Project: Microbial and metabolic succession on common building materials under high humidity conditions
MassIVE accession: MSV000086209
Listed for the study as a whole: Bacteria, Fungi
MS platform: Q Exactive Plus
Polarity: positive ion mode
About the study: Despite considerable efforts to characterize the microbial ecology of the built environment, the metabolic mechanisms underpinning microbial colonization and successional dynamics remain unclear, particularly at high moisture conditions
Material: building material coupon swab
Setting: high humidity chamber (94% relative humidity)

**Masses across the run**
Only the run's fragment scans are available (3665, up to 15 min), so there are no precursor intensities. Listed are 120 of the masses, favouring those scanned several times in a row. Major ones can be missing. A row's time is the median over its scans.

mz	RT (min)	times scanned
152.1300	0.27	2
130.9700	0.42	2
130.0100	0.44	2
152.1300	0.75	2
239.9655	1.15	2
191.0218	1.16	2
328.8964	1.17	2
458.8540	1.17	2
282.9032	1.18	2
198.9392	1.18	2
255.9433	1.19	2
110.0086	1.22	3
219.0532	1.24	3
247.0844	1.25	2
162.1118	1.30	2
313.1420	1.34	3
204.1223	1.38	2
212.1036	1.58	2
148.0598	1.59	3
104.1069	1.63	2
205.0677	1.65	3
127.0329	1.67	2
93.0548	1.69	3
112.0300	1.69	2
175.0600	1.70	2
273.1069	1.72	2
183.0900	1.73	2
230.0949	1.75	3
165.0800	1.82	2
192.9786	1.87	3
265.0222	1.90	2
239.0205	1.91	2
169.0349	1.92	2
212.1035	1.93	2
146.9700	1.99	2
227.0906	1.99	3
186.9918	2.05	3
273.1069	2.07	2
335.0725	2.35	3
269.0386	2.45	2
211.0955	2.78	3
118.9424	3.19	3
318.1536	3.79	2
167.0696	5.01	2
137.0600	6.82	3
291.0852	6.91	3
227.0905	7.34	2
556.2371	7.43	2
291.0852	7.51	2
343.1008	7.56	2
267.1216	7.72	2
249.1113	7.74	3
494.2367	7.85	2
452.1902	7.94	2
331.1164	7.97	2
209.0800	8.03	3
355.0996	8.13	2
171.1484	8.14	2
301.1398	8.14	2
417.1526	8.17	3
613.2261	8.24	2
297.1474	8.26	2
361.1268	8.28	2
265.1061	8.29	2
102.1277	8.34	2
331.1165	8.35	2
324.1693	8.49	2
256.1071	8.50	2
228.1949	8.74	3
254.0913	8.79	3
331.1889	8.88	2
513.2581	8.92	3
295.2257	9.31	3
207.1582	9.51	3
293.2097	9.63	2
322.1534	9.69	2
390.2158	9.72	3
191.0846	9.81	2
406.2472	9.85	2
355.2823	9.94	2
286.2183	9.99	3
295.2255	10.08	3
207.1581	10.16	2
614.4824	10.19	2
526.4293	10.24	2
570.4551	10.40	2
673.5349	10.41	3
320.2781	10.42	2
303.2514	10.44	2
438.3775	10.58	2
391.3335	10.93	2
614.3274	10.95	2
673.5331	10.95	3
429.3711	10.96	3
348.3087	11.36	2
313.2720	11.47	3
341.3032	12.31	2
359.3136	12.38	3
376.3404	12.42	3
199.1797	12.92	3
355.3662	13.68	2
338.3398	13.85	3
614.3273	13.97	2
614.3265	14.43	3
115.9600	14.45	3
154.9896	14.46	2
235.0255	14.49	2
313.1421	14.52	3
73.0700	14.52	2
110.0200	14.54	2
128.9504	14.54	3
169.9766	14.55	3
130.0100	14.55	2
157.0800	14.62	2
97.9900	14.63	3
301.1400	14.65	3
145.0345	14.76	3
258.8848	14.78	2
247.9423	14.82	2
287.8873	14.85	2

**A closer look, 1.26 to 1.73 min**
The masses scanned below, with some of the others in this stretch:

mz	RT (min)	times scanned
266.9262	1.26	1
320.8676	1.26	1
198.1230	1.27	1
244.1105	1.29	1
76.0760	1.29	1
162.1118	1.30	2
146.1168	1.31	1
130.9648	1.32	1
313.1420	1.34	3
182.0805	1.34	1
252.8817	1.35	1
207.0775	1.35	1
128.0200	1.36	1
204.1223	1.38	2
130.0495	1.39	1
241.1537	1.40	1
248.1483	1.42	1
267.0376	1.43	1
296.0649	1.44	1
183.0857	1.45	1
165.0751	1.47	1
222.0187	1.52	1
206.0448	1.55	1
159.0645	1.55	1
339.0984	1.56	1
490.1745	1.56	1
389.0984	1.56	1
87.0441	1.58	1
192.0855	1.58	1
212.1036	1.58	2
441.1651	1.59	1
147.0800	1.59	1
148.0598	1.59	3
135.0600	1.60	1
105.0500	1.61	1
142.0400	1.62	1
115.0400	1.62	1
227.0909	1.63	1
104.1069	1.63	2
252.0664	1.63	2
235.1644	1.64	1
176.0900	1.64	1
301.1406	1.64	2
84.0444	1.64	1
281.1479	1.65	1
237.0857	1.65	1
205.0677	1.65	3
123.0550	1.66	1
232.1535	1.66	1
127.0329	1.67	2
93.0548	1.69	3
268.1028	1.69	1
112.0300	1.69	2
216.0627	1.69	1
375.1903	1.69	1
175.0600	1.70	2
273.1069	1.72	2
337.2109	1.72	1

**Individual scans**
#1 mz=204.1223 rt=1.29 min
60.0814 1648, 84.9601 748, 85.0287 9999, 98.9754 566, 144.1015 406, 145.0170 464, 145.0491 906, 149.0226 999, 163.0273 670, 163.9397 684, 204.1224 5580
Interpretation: The ion is C9H18NO4+. Class: Fatty Acyls.
Fragment ions:
  204.1224 precursor
  145.0491 C6H9O4+ (loss of C3H9N)
  144.1015 C7H14NO2+ (loss of C2H4O2)
  85.0287 C4H5O2+
  60.0814 C3H10N+

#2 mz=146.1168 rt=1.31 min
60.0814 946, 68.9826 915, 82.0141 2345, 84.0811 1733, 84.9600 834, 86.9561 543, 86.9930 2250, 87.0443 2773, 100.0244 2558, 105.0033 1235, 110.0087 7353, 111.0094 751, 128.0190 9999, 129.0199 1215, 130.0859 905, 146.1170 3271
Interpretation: Best ion formula, uncertain: C7H16NO2+. Some main peaks are unassigned, so the spectrum may be mixed.

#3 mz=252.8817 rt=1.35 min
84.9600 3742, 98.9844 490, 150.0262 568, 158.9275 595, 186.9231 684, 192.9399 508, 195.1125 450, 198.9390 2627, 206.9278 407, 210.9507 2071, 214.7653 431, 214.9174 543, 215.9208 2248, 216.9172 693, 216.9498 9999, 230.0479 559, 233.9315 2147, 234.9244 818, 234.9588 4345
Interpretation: Likely inorganic or metal-containing ion.

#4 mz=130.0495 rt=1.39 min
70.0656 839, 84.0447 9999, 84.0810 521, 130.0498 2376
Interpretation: C5H8NO3+; most likely C5H7NO3 as [M+H]+. No structure assigned. Class: Carboxylic acids and derivatives.
Ranked candidates:
  glutamic acid, NC(CCC(=O)O)C(=O)O as [M+H-H2O]+ (7%)
  4-Oxoproline, O=C1CNC(C(=O)O)C1 as [M+H]+ (6%)
  not listed (87%)
Fragment ions:
  130.0498 precursor
  84.0447 C4H6NO+ (loss of CH2O2)

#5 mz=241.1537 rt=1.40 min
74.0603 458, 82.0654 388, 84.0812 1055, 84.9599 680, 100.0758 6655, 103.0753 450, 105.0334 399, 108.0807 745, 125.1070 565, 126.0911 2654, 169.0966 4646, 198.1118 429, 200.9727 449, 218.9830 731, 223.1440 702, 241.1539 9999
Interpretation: The ion is C12H21N2O3+.
Fragment ions:
  241.1539 precursor
  223.1440 C12H19N2O2+ (loss of H2O)
  198.1118 C10H16NO3+ (loss of C2H5N)
  169.0966 C8H13N2O2+ (loss of C4H8O)
  126.0911 C7H12NO+
  125.1070 C7H13N2+
  108.0807 C7H10N+
  105.0334 C7H5O+
  103.0753 C5H11O2+
  100.0758 C5H10NO+
  84.0812 C5H10N+
  82.0654 C5H8N+
  74.0603 C3H8NO+

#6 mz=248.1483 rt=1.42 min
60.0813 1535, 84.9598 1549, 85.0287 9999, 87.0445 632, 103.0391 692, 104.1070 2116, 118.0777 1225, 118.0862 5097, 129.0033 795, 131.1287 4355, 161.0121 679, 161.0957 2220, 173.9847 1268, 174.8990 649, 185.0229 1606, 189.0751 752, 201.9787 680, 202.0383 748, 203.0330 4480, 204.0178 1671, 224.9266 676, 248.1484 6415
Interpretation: Fragments are those of a acylcarnitine. Mass fits CAR 4:0;O, C11H21NO5, as [M+H]+.
Fragment ions:
  248.1484 precursor
  189.0751 C8H13O5+ (loss of C3H9N)
  118.0862 C5H12NO2+
  118.0777 C9H10+•
  104.1070 C5H14NO+
  103.0391 C4H7O3+
  87.0445 C4H7O2+
  85.0287 C4H5O2+
  60.0813 C3H10N+

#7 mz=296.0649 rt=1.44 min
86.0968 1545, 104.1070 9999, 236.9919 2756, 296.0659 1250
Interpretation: Best structure, with high confidence: Glycero-3-phosphocholine, C[N+](C)(C)CCOP(=O)([O-])OCC(O)CO (C8H20NO6P, [M+K]+). Class: Glycerophospholipids.
Ranked candidates for C8H20NO6P [M+K]+:
  Glycero-3-phosphocholine, C[N+](C)(C)CCOP(=O)([O-])OCC(O)CO (93%)
  not listed (7%)
Fragment ions:
  296.0659 precursor
  236.9919 C5H11KO6P+ from *CCOP(=O)([O-])OCC(O)CO
  104.1070 C5H14NO+ choline
  86.0968 C5H12N+

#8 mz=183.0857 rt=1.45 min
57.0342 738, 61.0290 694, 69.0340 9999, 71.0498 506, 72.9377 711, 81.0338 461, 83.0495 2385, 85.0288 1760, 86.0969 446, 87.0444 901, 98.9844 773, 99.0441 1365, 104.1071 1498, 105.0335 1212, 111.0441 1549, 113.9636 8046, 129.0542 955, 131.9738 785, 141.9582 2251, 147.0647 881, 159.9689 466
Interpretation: Tentatively Mannitol, OCC(O)C(O)C(O)C(O)CO or a related isomer (C6H14O6, [M+H]+).
Fragment ions:
  147.0647 C6H11O4+ (loss of 2 H2O)
  129.0542 C6H9O3+ (loss of 3 H2O)
  111.0441 C6H7O2+
  99.0441 C5H7O2+
  87.0444 C4H7O2+
  85.0288 C4H5O2+
  83.0495 C5H7O+
  81.0338 C5H5O+
  71.0498 C4H7O+
  69.0340 C4H5O+
  61.0290 C2H5O2+
  57.0342 C3H5O+

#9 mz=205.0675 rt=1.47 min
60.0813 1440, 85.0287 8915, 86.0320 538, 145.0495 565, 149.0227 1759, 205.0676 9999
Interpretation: [M+Na]+ of C6H14O6: Mannitol, OCC(O)C(O)C(O)C(O)CO, or an isomer much like it. Class: Organooxygen compounds.
Fragment ions:
  205.0676 precursor
  145.0495 C6H9O4+
  85.0287 C4H5O2+

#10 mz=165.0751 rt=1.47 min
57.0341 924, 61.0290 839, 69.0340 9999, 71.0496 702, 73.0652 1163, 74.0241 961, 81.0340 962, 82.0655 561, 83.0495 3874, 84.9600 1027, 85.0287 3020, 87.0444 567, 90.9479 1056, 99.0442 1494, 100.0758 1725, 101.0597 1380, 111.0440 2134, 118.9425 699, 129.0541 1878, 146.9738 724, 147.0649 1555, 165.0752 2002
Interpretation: Comes out with scan 8, and the two masses fit one molecule, C6H14O6, as [M+H]+ there and [M+H-H2O]+ here. So this ion is probably C6H13O5+.
Fragment ions:
  165.0752 precursor
  147.0649 C6H11O4+ (loss of H2O)
  129.0541 C6H9O3+ (loss of 2 H2O)
  111.0440 C6H7O2+ (loss of 3 H2O)
  101.0597 C5H9O2+ (loss of CH2O2 + H2O)
  99.0442 C5H7O2+
  87.0444 C4H7O2+ (loss of C2H6O3)
  85.0287 C4H5O2+
  83.0495 C5H7O+
  81.0340 C5H5O+
  73.0652 C4H9O+ (loss of C2H4O4)
  71.0496 C4H7O+ (loss of C2H6O4)
  69.0340 C4H5O+
  61.0290 C2H5O2+
  57.0341 C3H5O+

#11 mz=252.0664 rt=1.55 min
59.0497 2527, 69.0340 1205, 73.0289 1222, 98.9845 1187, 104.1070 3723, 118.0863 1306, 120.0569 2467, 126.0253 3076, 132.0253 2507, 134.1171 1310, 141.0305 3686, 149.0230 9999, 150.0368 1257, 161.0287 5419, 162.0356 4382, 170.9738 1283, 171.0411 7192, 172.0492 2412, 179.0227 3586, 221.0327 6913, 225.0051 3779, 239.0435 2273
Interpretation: Low-mass fragments fit 118.0863 C5H12NO2+, 104.1070 C5H14NO+, 73.0289 C3H5O2+, 69.0340 C4H5O+, 59.0497 C3H7O+. No confident formula. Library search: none.

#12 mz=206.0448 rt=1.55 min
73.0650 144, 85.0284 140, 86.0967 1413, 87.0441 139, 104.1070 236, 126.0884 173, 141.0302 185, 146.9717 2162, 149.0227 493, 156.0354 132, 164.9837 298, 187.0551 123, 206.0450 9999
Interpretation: [M+Na]+ of C5H13NO4S, probably choline sulfate, C[N+](C)(C)CCOS(=O)(=O)[O-]. Class: Organic sulfuric acids and derivatives.
Ranked candidates for C5H13NO4S [M+Na]+:
  choline sulfate, C[N+](C)(C)CCOS(=O)(=O)[O-] (77%)
  not listed (23%)
Fragment ions:
  206.0450 precursor
  146.9717 C2H4NaO4S+ (loss of C3H9N)
  126.0884 C5H13NNaO+ from *OCC[N+](C)(C)C
  87.0441 C4H7O2+
  86.0967 C5H12N+
  85.0284 C4H5O2+
  73.0650 C4H9O+

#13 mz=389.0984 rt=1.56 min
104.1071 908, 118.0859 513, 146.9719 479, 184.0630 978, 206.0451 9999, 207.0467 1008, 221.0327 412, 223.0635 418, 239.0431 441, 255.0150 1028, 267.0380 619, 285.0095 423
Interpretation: Elutes with scan 12, and together they fit one molecule, C5H13NO4S, as [M+Na]+ there and [2M+Na]+ here. The ion is then C10H26N2NaO8S2+.
Fragment ions:
  255.0150 C5H12NaO8S+
  223.0635 C8H15O5S+
  184.0630 C5H14NO4S+
  118.0859 C5H12NO2+
  104.1071 C5H14NO+

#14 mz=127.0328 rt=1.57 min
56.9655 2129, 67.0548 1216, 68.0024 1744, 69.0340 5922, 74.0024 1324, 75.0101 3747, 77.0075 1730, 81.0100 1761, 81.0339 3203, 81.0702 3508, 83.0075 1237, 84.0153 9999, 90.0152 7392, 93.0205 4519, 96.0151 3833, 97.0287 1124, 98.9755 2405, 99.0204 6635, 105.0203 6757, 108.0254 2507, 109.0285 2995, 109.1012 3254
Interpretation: Low-mass fragments fit 67.0548 C5H7+. No confident formula. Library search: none.

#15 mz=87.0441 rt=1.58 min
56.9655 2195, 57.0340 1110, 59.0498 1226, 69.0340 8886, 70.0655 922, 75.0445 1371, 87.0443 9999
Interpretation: Level 4: C4H7O2+.
Fragment ions:
  87.0443 precursor
  69.0340 C4H5O+ (loss of H2O)
  59.0498 C3H7O+ (loss of CO)
  57.0340 C3H5O+ (loss of CH2O)

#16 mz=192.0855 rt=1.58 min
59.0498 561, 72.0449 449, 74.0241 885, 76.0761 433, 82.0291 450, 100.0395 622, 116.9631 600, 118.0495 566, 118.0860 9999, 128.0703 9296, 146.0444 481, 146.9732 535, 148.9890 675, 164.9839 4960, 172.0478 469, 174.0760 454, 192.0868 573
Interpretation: C7H14NO5+; most likely C7H13NO5 as [M+H]+. No structure assigned. Class: Carboxylic acids and derivatives.
Fragment ions:
  192.0868 precursor
  174.0760 C7H12NO4+ (loss of H2O)
  146.0444 C5H8NO4+ (loss of C2H6O)
  128.0703 C6H10NO2+ (loss of CH2O2 + H2O)
  118.0860 C5H12NO2+ (loss of C2H2O3)
  118.0495 C4H8NO3+ (loss of C3H6O2)
  100.0395 C4H6NO2+ (loss of C3H8O3)
  82.0291 C4H4NO+
  76.0761 C3H10NO+
  74.0241 C2H4NO2+
  72.0449 C3H6NO+
  59.0498 C3H7O+

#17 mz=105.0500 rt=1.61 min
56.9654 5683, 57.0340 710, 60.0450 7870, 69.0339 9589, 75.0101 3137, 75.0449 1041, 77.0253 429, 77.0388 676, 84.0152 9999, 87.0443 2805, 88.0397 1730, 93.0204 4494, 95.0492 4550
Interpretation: No confident formula. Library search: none.

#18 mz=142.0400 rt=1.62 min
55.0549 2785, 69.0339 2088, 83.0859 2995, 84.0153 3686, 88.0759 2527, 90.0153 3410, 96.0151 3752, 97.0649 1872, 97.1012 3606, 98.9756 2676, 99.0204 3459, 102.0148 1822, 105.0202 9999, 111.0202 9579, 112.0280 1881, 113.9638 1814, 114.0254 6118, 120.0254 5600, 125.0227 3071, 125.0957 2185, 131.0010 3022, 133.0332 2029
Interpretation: No confident formula. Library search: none.

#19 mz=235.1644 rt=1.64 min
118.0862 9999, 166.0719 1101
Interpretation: Best ion formula, uncertain: C10H23N2O4+. Class: Carboxylic acids and derivatives.
Fragment ions:
  118.0862 C5H12NO2+

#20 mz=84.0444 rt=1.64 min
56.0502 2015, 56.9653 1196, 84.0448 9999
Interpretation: The ion is C4H6NO+. A better scan would help confirm this.
Fragment ions:
  84.0448 precursor
  56.0502 C3H6N+ (loss of CO)

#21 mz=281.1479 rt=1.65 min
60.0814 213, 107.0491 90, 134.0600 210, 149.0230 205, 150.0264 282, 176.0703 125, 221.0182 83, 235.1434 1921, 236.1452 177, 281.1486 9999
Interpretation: Best ion formula, uncertain: C14H21N2O4+.
Fragment ions:
  281.1486 precursor
  235.1434 C13H19N2O2+ (loss of CH2O2)
  176.0703 C10H10NO2+
  149.0230 C8H5O3+
  134.0600 C8H8NO+
  107.0491 C7H7O+
  60.0814 C3H10N+

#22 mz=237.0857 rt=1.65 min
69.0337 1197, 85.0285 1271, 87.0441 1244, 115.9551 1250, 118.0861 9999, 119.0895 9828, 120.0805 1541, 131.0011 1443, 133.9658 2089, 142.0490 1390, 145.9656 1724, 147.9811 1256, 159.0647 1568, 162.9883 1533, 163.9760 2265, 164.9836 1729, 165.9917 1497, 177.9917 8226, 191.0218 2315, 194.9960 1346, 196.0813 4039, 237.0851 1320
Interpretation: Best ion formula, uncertain: C11H13N2O4+. This spectrum alone may not be enough to confirm it.

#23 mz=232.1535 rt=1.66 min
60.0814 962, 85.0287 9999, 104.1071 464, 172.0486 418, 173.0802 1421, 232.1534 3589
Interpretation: C11H21NO4, seen as [M+H]+: CAR 4:0. Compound class: acylcarnitine.
Fragment ions:
  232.1534 precursor
  173.0802 C8H13O4+ (loss of C3H9N)
  85.0287 C4H5O2+
  60.0814 C3H10N+

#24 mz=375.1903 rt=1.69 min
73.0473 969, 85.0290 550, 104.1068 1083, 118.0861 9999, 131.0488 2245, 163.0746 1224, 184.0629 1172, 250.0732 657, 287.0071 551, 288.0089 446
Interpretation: Low-mass fragments fit 118.0861 C5H12NO2+, 104.1068 C5H14NO+, 85.0290 C4H5O2+. Ranked ion formulas (unconfirmed): C20H27N2O5+, score 0.21. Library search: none.

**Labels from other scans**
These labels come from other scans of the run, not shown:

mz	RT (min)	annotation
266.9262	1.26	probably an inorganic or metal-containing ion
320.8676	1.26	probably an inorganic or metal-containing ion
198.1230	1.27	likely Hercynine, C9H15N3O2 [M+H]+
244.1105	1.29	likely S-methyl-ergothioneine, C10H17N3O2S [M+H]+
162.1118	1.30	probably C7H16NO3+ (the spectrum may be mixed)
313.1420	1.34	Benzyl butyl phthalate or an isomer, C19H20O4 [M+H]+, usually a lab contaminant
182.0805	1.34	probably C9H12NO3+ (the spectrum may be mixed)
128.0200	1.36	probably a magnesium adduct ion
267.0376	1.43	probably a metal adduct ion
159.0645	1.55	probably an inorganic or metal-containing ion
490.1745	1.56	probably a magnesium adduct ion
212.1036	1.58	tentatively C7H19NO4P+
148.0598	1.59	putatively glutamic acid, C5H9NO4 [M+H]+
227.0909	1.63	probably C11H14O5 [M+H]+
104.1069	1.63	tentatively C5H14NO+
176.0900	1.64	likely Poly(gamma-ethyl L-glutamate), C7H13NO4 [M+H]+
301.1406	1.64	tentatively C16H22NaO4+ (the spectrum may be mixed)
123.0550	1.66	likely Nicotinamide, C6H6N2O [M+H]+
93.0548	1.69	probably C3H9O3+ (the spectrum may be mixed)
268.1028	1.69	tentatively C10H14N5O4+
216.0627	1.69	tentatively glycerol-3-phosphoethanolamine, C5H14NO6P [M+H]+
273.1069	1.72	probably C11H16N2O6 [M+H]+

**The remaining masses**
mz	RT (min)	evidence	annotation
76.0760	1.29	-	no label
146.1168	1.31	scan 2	tentatively C7H16NO2+ (the spectrum may be mixed)
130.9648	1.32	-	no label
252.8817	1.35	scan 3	probably an inorganic or metal-containing ion
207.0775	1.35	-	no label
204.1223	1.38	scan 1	C9H18NO4+
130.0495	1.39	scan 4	probably C5H7NO3 [M+H]+
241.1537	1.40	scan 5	C12H21N2O3+
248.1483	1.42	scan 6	CAR 4:0;O, C11H21NO5 [M+H]+
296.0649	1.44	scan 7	Glycero-3-phosphocholine, C8H20NO6P [M+K]+
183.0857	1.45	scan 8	tentatively Mannitol or an isomer, C6H14O6 [M+H]+
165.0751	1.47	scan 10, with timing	probably [M+H-H2O]+ of the molecule that gives 183.0857 (tentatively Mannitol or an isomer)
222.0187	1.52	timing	probably [M+K]+ of the molecule that gives 206.0448 (likely choline sulfate)
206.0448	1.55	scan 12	likely choline sulfate, C5H13NO4S [M+Na]+
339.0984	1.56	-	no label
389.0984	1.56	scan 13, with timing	probably [2M+Na]+ of the molecule that gives 206.0448 (likely choline sulfate)
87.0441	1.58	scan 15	C4H7O2+
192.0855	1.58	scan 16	probably C7H13NO5 [M+H]+
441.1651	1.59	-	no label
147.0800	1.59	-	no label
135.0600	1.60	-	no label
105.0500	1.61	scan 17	no label
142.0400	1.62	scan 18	no label
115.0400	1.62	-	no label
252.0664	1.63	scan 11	no label
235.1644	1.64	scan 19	tentatively C10H23N2O4+
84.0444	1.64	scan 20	probably C4H6NO+
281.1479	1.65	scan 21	tentatively C14H21N2O4+
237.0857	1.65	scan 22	tentatively C11H13N2O4+
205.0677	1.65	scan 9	Mannitol or an isomer, C6H14O6 [M+Na]+
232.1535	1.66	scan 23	putatively CAR 4:0, C11H21NO4 [M+H]+
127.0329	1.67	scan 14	no label
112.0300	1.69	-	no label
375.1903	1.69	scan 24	no label
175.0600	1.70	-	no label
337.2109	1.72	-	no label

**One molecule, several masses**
- At 1.45 min, 2 masses probably come from one molecule, tentatively Mannitol or an isomer (C6H14O6): 183.0857 [M+H]+ and 165.0751 [M+H-H2O]+.
- At 1.55 min, 3 masses probably come from one molecule, likely choline sulfate (C5H13NO4S): 206.0448 [M+Na]+, 222.0187 [M+K]+ and 389.0984 [2M+Na]+.